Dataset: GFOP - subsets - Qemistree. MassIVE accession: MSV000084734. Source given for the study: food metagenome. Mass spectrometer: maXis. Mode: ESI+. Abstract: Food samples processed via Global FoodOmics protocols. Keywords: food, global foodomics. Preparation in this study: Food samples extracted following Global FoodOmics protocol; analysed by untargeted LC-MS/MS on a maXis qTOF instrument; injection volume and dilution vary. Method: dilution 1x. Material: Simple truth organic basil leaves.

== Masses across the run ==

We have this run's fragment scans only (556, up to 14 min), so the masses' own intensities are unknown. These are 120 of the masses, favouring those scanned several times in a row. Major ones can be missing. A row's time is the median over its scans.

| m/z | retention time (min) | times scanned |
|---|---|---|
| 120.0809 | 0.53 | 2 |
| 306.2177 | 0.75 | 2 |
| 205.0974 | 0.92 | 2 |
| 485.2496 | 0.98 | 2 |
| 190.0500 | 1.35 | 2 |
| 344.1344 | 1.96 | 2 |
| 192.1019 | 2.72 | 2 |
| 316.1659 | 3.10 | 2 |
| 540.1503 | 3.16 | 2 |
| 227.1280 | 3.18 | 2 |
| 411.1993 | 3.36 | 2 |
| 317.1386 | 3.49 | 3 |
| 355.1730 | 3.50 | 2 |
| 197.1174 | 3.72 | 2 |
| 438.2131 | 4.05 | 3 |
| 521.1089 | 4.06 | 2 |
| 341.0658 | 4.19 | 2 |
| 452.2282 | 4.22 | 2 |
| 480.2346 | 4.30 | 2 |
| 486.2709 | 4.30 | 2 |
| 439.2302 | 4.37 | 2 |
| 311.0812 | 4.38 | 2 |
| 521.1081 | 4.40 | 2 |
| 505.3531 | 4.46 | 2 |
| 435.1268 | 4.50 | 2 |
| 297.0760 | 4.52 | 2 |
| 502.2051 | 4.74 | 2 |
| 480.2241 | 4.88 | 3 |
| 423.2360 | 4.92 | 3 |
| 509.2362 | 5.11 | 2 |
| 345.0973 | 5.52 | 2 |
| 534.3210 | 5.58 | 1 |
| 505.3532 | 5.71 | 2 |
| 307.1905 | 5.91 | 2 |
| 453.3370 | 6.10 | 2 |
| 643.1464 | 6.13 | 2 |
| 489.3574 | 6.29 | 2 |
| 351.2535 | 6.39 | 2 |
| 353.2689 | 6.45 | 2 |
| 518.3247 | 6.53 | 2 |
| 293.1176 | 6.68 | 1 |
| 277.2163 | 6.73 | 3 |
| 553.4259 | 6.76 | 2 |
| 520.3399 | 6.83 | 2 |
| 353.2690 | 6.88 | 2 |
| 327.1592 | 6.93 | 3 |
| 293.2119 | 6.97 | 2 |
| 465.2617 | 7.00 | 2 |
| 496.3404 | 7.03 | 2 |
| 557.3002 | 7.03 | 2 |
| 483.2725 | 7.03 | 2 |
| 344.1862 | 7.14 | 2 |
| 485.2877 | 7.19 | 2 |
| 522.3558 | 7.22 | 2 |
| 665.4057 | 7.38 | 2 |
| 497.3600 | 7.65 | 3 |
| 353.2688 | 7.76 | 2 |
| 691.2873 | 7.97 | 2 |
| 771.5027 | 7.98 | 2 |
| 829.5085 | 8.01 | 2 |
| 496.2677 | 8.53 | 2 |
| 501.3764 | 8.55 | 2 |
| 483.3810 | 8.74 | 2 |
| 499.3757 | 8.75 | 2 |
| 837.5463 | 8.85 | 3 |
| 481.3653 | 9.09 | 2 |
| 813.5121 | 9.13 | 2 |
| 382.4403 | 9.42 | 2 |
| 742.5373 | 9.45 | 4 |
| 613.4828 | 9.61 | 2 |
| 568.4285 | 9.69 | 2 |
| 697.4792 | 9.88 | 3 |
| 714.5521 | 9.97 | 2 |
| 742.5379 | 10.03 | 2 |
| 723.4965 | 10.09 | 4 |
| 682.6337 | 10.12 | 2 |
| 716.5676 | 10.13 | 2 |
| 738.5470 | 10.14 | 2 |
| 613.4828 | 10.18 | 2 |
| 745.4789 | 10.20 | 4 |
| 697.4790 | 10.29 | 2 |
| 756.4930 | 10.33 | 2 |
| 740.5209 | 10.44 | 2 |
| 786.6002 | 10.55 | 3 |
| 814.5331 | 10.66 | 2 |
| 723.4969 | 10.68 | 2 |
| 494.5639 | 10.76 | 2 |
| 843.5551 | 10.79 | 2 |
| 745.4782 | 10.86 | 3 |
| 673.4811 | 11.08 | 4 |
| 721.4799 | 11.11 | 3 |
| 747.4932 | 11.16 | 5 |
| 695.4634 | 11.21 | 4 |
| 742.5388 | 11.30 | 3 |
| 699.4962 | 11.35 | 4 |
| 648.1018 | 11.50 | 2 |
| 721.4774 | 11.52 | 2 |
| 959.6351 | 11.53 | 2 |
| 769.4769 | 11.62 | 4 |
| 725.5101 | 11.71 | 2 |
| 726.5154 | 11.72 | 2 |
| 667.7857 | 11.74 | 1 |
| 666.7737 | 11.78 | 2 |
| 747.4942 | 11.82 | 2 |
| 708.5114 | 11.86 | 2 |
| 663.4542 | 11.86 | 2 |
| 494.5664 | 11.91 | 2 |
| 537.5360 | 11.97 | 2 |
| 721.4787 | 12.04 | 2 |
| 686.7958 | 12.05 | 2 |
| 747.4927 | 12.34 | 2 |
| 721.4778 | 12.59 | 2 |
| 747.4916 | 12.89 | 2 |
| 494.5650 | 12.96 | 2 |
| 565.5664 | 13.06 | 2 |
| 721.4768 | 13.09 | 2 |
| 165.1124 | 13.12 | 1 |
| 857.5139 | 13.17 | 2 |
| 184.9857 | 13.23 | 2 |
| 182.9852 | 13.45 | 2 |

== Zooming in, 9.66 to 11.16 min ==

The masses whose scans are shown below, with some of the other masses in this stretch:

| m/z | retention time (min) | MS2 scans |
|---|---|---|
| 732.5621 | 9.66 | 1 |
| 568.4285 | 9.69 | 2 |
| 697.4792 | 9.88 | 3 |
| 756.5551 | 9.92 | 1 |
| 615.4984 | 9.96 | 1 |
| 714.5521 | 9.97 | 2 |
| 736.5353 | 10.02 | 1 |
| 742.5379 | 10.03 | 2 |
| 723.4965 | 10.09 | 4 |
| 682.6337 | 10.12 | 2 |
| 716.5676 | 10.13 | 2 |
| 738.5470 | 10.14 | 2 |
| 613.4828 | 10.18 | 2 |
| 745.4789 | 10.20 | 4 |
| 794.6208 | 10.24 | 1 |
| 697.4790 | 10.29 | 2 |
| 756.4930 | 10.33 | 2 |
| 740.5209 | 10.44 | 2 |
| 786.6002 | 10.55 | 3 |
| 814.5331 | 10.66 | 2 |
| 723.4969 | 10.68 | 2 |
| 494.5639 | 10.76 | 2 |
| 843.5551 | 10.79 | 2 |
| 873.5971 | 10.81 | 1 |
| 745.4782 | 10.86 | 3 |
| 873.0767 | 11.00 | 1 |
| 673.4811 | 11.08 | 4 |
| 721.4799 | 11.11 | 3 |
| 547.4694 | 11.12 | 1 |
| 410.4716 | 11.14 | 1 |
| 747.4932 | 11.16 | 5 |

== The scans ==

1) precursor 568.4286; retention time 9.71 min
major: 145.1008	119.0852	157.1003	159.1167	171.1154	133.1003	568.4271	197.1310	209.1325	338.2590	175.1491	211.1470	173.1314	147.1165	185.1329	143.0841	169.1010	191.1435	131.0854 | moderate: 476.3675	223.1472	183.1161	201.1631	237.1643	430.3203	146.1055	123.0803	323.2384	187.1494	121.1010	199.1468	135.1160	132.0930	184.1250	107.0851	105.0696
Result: Fragments with one fitting formula: 169.1010 C13H13+, 159.1167 C12H15+, 147.1165 C11H15+, 131.0854 C10H11+, 123.0803 C8H11O+, 121.1010 C9H13+, 105.0696 C8H9+. No formula scored well. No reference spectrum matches.

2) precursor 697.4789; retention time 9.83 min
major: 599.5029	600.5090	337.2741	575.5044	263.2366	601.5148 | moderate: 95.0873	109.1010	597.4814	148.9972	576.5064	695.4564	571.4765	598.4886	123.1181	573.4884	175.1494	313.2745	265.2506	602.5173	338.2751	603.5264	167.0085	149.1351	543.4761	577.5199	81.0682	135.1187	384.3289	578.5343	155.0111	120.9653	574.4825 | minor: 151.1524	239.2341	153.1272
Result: A weak lead: PA 36:4, C39H69O8P, [M+H]+. (p = 0.62).
Assigned peaks:
109.1010 C8H13+
153.1272 C10H17O+
155.0111 C3H8O5P+
263.2366 C18H31O+
313.2745 C19H37O3+
337.2741 C21H37O3+
573.4884 C37H65O4+
575.5044 C37H67O4+
577.5199 C37H69O4+
599.5029 C39H67O4+

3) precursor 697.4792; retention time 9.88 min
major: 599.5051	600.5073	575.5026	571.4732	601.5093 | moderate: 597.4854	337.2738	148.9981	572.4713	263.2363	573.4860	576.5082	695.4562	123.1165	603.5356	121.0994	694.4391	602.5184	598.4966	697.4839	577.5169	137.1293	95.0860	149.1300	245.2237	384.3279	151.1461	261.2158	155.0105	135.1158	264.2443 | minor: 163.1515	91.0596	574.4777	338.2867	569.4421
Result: A weak lead: PA 36:4, C39H69O8P, [M+H]+. (p = 0.57).
Assigned peaks:
95.0860 C7H11+
123.1165 C9H15+
155.0105 C3H8O5P+
263.2363 C18H31O+
337.2738 C21H37O3+
571.4732 C37H63O4+
575.5026 C37H67O4+
599.5051 C39H67O4+
697.4839 precursor

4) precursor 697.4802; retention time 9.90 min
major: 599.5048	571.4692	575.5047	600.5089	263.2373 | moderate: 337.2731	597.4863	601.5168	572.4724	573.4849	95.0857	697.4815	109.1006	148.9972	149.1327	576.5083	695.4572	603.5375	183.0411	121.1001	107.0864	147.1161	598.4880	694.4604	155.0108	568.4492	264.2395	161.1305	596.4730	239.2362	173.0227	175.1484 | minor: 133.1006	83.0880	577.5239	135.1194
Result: A weak lead: PA 36:4, C39H69O8P, [M+H]+. (p = 0.57).
Assigned peaks:
95.0857 C7H11+
107.0864 C8H11+
109.1006 C8H13+
133.1006 C10H13+
147.1161 C11H15+
149.1327 C11H17+
155.0108 C3H8O5P+
175.1484 C13H19+
183.0411 C5H12O5P+
263.2373 C18H31O+
337.2731 C21H37O3+
575.5047 C37H67O4+
599.5048 C39H67O4+
697.4815 precursor

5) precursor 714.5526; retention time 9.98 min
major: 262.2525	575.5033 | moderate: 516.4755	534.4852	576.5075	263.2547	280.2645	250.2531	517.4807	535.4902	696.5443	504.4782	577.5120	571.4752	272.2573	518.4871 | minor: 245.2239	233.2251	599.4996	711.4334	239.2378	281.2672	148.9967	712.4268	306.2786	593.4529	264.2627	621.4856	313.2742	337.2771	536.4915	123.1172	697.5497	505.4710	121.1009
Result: A weak lead: HexCer 34:2;O3, C40H75NO9, [M+H]+. (p = 0.53).
Assigned peaks:
239.2378 C16H31O+
250.2531 C17H32N+
262.2525 C18H32N+
280.2645 C18H34NO+
504.4782 C33H62NO2+
575.5033 C37H67O4+

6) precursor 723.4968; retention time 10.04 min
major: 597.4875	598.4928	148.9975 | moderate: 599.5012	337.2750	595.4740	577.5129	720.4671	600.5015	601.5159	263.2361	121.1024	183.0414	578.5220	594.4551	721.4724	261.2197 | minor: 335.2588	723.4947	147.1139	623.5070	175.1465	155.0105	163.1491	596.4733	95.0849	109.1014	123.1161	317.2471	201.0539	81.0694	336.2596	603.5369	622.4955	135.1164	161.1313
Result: Tentatively CCCCCC=CCC=CCCCCCCCC(=O)OCC(COP(=O)(O)OCC)OC(=O)CCCCCCCCCCCCCCC or a related isomer (C39H73O8P, [M+Na]+). Another ion of the same compound would help confirm this. (p = 0.51).
Assigned peaks:
148.9975 C2H7NaO4P+
261.2197 C16H30NaO+
335.2588 C21H35O3+
337.2750 C21H37O3+
599.5012 C37H68NaO4+
601.5159 C37H70NaO4+
723.4947 precursor

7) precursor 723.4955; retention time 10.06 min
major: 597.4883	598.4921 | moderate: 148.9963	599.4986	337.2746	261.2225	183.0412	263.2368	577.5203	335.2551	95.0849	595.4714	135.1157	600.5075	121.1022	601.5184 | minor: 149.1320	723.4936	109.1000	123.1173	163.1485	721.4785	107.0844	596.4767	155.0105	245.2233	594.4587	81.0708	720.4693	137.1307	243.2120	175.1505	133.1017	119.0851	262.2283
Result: Ion C41H72O8P+, likely [M+H]+ of C41H71O8P; structure open. (p = 0.98).
Chance of each structure for C41H71O8P [M+H]+:
CCC=CCC=CCC=CCCCCCCCC(=O)OC(COC(=O)CCCCCCCC=CCC=CCCCCC)COP(=O)(O)OCC, p=47%
something else, p=53%
Assigned peaks:
95.0849 C7H11+
121.1022 C9H13+
149.1320 C11H17+
183.0412 C5H12O5P+
261.2225 C18H29O+
263.2368 C18H31O+
337.2746 C21H37O3+
577.5203 C37H69O4+
597.4883 C39H65O4+
601.5184 C39H69O4+
723.4936 precursor

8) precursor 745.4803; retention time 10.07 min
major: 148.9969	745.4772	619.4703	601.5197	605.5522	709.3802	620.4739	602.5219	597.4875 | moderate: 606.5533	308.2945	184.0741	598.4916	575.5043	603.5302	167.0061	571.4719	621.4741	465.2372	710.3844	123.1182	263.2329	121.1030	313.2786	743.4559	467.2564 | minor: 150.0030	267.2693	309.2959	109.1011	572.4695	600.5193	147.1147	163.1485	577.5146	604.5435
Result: Best ion formula, uncertain: C41H71NaO8P+. (p = 0.71).
Assigned peaks:
109.1011 C8H13+
148.9969 C2H7NaO4P+
267.2693 C18H35O+
465.2372 C23H39NaO6P+
467.2564 C25H40O6P+
575.5043 C37H67O4+
601.5197 C39H69O4+
745.4772 precursor

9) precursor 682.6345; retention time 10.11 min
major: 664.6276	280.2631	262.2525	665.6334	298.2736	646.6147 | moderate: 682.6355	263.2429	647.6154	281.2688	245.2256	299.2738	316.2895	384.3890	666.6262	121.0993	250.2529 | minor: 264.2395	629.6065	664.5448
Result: The ion is C42H84NO5+. (p = 1.00). Likely class: Sphingolipids.
Assigned peaks:
250.2529 C17H32N+
262.2525 C18H32N+
280.2631 C18H34NO+
298.2736 C18H36NO2+
299.2738 C22H35+
646.6147 C42H80NO3+
682.6355 precursor

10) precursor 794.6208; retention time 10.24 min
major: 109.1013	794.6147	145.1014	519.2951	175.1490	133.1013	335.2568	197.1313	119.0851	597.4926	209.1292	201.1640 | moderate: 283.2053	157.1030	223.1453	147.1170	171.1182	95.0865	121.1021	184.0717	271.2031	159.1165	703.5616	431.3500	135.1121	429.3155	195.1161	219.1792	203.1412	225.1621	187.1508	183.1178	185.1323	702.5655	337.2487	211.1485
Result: Fragments with one fitting formula: 159.1165 C12H15+, 147.1170 C11H15+, 145.1014 C11H13+, 133.1013 C10H13+, 109.1013 C8H13+. No formula scored well. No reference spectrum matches.

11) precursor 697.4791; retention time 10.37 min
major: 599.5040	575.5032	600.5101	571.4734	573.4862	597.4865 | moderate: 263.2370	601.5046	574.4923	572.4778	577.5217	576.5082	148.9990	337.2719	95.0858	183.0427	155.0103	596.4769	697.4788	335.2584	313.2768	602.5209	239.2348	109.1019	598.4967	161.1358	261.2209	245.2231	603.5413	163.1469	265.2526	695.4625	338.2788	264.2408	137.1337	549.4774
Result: Ion C39H70O8P+, likely [M+H]+ of C39H69O8P; structure open. (p = 0.84). Likely class: Glycerophospholipids.
Assigned peaks:
95.0858 C7H11+
109.1019 C8H13+
155.0103 C3H8O5P+
183.0427 C5H12O5P+
261.2209 C18H29O+
263.2370 C18H31O+
265.2526 C18H33O+
335.2584 C21H35O3+
571.4734 C37H63O4+
575.5032 C37H67O4+
599.5040 C39H67O4+
697.4788 precursor

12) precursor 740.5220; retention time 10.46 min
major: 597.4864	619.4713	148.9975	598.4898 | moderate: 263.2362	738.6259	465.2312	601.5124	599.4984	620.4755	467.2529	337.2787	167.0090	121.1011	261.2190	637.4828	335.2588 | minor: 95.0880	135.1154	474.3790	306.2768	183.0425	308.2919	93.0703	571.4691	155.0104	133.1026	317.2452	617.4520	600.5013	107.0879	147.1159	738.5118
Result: Best ion formula, uncertain: C41H75NO8P+. (p = 0.88). Likely class: Glycerophospholipids.
Assigned peaks:
121.1011 C9H13+
335.2588 C21H35O3+
597.4864 C32H70O7P+
619.4713 C34H68O7P+

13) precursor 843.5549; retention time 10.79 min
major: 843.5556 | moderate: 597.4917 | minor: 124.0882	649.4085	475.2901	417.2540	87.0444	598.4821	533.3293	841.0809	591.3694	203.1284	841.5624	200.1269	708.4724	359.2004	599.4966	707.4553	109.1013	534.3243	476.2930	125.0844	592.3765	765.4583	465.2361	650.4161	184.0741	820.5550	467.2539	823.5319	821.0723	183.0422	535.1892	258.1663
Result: Fragments with one fitting formula: 109.1013 C8H13+, 87.0444 C4H7O2+. No formula scored well. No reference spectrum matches.

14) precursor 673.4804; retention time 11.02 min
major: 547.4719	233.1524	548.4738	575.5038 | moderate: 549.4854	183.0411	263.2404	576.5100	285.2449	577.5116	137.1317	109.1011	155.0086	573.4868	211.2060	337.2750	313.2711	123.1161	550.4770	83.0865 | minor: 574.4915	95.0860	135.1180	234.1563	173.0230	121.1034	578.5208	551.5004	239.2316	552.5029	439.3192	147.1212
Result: Tentatively CCCCCC=CCC=CCCCCCCCC(=O)OC(COC(=O)CCCCCCCCCCCCC)COP(=O)(O)OCC or a related isomer (C37H69O8P, [M+H]+). (p = 0.52). Likely class: Glycerophospholipids.
Chance of each structure for C37H69O8P [M+H]+:
CCCCCC=CCC=CCCCCCCCC(=O)OC(COC(=O)CCCCCCCCCCCCC)COP(=O)(O)OCC, p=31%
CCCCCCC=CCCCCCCCC(=O)OCC(COP(=O)(O)OCC)OC(=O)CCCCCCCC=CCCCCCC, p=4%
something else, p=65%
Assigned peaks:
83.0865 C6H11+
95.0860 C7H11+
109.1011 C8H13+
123.1161 C9H15+
137.1317 C10H17+
183.0411 C5H12O5P+
211.2060 C14H27O+
337.2750 C21H37O3+
547.4719 C35H63O4+
573.4868 C37H65O4+
575.5038 C37H67O4+

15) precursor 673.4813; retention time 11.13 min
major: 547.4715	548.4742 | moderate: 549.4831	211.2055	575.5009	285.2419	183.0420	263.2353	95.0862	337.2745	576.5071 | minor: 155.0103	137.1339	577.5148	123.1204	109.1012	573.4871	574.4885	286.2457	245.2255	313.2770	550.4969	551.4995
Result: Tentatively CCCCCC=CCC=CCCCCCCCC(=O)OC(COC(=O)CCCCCCCCCCCCC)COP(=O)(O)OCC or a related isomer (C37H69O8P, [M+H]+). (p = 0.52). Likely class: Glycerophospholipids.
Chance of each structure for C37H69O8P [M+H]+:
CCCCCC=CCC=CCCCCCCCC(=O)OC(COC(=O)CCCCCCCCCCCCC)COP(=O)(O)OCC, p=32%
CCCCCCC=CCCCCCCCC(=O)OCC(COP(=O)(O)OCC)OC(=O)CCCCCCCC=CCCCCCC, p=4%
something else, p=64%
Assigned peaks:
95.0862 C7H11+
183.0420 C5H12O5P+
211.2055 C14H27O+
285.2419 C17H33O3+
337.2745 C21H37O3+
547.4715 C35H63O4+

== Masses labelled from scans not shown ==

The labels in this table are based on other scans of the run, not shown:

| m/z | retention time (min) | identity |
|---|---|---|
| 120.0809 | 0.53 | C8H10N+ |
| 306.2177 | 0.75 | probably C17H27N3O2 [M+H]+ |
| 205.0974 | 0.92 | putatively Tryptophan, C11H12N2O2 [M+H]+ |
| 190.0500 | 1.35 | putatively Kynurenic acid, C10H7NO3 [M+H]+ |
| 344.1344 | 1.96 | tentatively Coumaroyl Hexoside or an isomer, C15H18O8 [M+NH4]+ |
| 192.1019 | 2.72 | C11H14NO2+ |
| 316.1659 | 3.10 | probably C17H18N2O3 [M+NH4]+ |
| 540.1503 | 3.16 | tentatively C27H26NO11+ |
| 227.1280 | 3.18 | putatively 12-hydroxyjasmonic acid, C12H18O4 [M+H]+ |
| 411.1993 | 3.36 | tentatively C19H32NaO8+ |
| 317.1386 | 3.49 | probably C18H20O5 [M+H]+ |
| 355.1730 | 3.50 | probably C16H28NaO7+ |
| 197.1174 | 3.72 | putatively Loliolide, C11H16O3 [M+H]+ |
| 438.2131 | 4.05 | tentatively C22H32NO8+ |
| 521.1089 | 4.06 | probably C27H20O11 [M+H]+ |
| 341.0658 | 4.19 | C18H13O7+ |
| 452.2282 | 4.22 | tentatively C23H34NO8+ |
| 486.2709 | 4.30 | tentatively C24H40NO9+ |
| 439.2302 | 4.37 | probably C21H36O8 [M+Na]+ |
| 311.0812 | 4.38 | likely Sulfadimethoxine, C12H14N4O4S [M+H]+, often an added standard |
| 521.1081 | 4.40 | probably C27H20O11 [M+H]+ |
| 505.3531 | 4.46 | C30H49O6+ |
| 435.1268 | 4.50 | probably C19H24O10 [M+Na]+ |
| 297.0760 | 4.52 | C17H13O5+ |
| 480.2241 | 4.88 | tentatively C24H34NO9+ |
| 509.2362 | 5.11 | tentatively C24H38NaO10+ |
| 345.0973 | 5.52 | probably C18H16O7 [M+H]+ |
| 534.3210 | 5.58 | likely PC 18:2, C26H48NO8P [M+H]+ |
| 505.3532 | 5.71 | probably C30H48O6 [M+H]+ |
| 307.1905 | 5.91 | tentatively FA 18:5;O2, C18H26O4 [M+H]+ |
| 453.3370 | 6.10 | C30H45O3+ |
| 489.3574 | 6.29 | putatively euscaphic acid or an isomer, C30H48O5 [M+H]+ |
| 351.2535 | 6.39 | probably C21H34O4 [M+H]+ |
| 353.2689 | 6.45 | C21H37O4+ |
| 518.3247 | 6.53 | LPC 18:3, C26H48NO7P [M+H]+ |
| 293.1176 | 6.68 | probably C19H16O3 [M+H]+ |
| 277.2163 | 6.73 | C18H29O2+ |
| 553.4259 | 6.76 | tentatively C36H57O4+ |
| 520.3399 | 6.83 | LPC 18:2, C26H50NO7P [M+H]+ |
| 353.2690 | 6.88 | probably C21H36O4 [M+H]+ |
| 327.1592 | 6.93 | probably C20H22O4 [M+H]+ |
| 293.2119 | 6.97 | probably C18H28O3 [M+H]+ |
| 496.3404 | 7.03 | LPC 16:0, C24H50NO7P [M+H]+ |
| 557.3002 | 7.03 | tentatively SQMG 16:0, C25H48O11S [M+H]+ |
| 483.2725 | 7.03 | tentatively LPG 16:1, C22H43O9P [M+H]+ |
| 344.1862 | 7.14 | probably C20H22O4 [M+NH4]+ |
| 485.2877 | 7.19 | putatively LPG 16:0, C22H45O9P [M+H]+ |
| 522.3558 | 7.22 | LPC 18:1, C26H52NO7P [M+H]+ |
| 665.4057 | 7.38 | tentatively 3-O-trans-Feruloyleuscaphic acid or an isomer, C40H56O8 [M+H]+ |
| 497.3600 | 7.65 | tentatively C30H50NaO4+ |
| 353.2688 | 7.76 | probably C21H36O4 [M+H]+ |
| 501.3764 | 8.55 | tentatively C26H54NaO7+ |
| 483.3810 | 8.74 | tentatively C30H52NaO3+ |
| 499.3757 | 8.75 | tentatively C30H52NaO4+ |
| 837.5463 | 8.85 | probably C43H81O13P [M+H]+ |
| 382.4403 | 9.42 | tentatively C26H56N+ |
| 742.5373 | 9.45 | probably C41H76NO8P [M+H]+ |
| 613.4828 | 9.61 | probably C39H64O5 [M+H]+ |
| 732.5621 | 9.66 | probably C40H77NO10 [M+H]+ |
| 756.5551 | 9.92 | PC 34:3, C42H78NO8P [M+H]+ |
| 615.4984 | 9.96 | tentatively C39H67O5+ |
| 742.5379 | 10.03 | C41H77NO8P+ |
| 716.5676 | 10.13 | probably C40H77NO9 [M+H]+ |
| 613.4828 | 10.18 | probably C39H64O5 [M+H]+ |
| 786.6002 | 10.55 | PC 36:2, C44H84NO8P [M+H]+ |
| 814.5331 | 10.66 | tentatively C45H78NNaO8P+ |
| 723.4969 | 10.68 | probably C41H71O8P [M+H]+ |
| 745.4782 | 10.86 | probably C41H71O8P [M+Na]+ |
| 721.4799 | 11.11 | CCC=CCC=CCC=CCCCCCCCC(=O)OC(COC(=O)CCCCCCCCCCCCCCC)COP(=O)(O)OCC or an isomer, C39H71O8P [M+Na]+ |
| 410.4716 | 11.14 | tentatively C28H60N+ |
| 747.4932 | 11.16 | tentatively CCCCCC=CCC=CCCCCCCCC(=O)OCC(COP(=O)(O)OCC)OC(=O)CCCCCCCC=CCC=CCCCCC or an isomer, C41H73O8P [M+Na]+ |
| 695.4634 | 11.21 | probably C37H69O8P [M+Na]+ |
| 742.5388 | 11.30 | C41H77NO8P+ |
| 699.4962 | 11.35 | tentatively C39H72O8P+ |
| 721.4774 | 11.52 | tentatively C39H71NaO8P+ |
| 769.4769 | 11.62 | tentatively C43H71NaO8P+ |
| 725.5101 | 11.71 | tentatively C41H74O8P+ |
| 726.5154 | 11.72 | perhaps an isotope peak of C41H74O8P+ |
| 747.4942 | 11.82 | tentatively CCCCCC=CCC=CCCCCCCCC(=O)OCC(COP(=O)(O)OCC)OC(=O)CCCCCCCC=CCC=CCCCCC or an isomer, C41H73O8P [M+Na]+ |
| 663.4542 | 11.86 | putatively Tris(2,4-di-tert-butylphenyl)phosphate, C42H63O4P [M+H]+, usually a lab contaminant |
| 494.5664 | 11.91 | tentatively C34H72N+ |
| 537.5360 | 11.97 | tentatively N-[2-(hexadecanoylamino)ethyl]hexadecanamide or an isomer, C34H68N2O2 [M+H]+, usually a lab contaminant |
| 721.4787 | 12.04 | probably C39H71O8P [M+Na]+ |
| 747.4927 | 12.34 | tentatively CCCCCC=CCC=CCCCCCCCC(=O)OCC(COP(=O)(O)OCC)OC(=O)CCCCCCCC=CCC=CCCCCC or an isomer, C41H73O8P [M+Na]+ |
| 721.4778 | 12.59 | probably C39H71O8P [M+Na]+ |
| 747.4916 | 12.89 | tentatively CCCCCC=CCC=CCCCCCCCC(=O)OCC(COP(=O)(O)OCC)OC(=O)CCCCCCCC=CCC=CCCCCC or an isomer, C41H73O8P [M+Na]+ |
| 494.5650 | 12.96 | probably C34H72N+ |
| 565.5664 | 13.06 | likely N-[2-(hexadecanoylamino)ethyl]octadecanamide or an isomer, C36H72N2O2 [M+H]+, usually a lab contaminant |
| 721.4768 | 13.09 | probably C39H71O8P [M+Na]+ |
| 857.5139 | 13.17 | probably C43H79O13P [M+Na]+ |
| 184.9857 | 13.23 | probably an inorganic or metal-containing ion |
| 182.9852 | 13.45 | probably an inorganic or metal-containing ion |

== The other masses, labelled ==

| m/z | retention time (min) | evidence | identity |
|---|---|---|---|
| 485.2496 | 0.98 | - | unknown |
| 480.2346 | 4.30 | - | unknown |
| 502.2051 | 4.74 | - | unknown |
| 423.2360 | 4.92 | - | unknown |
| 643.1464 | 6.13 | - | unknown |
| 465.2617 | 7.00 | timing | probably [M+H-H2O]+ of the molecule that gives 483.2725 (tentatively LPG 16:1) |
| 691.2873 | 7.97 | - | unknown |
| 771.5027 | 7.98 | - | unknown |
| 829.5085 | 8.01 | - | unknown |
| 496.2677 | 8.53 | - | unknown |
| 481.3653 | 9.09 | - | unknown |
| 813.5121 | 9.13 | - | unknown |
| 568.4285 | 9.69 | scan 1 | unknown |
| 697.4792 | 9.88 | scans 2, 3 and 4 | tentatively PA 36:4, C39H69O8P [M+H]+ |
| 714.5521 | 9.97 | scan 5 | tentatively HexCer 34:2;O3, C40H75NO9 [M+H]+ |
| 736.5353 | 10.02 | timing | probably [M+Na]+ of the molecule that gives 714.5521 (tentatively HexCer 34:2;O3) |
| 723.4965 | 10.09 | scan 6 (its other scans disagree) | tentatively CCCCCC=CCC=CCCCCCCCC(=O)OCC(COP(=O)(O)OCC)OC(=O)CCCCCCCCCCCCCCC or an isomer, C39H73O8P [M+Na]+ |
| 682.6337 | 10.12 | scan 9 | C42H84NO5+ |
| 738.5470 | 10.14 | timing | probably [M+Na]+ of the molecule that gives 716.5676 (C40H77NO9) |
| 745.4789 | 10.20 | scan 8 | tentatively C41H71NaO8P+ |
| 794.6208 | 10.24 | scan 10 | unknown |
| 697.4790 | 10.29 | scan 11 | probably C39H69O8P [M+H]+ |
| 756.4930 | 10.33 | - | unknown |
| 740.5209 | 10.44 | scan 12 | tentatively C41H75NO8P+ |
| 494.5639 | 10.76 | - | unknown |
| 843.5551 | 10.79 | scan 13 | unknown |
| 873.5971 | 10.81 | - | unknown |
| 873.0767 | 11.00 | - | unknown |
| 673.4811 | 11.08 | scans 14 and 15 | tentatively CCCCCC=CCC=CCCCCCCCC(=O)OC(COC(=O)CCCCCCCCCCCCC)COP(=O)(O)OCC or an isomer, C37H69O8P [M+H]+ |
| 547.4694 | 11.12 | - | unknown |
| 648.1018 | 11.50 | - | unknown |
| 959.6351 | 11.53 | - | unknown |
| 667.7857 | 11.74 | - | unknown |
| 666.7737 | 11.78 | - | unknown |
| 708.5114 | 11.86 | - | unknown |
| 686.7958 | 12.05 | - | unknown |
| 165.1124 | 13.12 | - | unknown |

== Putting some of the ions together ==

- At 7.03 min, 2 masses probably come from one molecule, tentatively LPG 16:1 (C22H43O9P): 483.2725 [M+H]+ and 465.2617 [M+H-H2O]+.
- At 9.97 min, 2 masses probably come from one molecule, tentatively HexCer 34:2;O3 (C40H75NO9): 714.5521 [M+H]+ and 736.5353 [M+Na]+.
- At 10.13 min, 2 masses probably come from one molecule, C40H77NO9: 716.5676 [M+H]+ and 738.5470 [M+Na]+.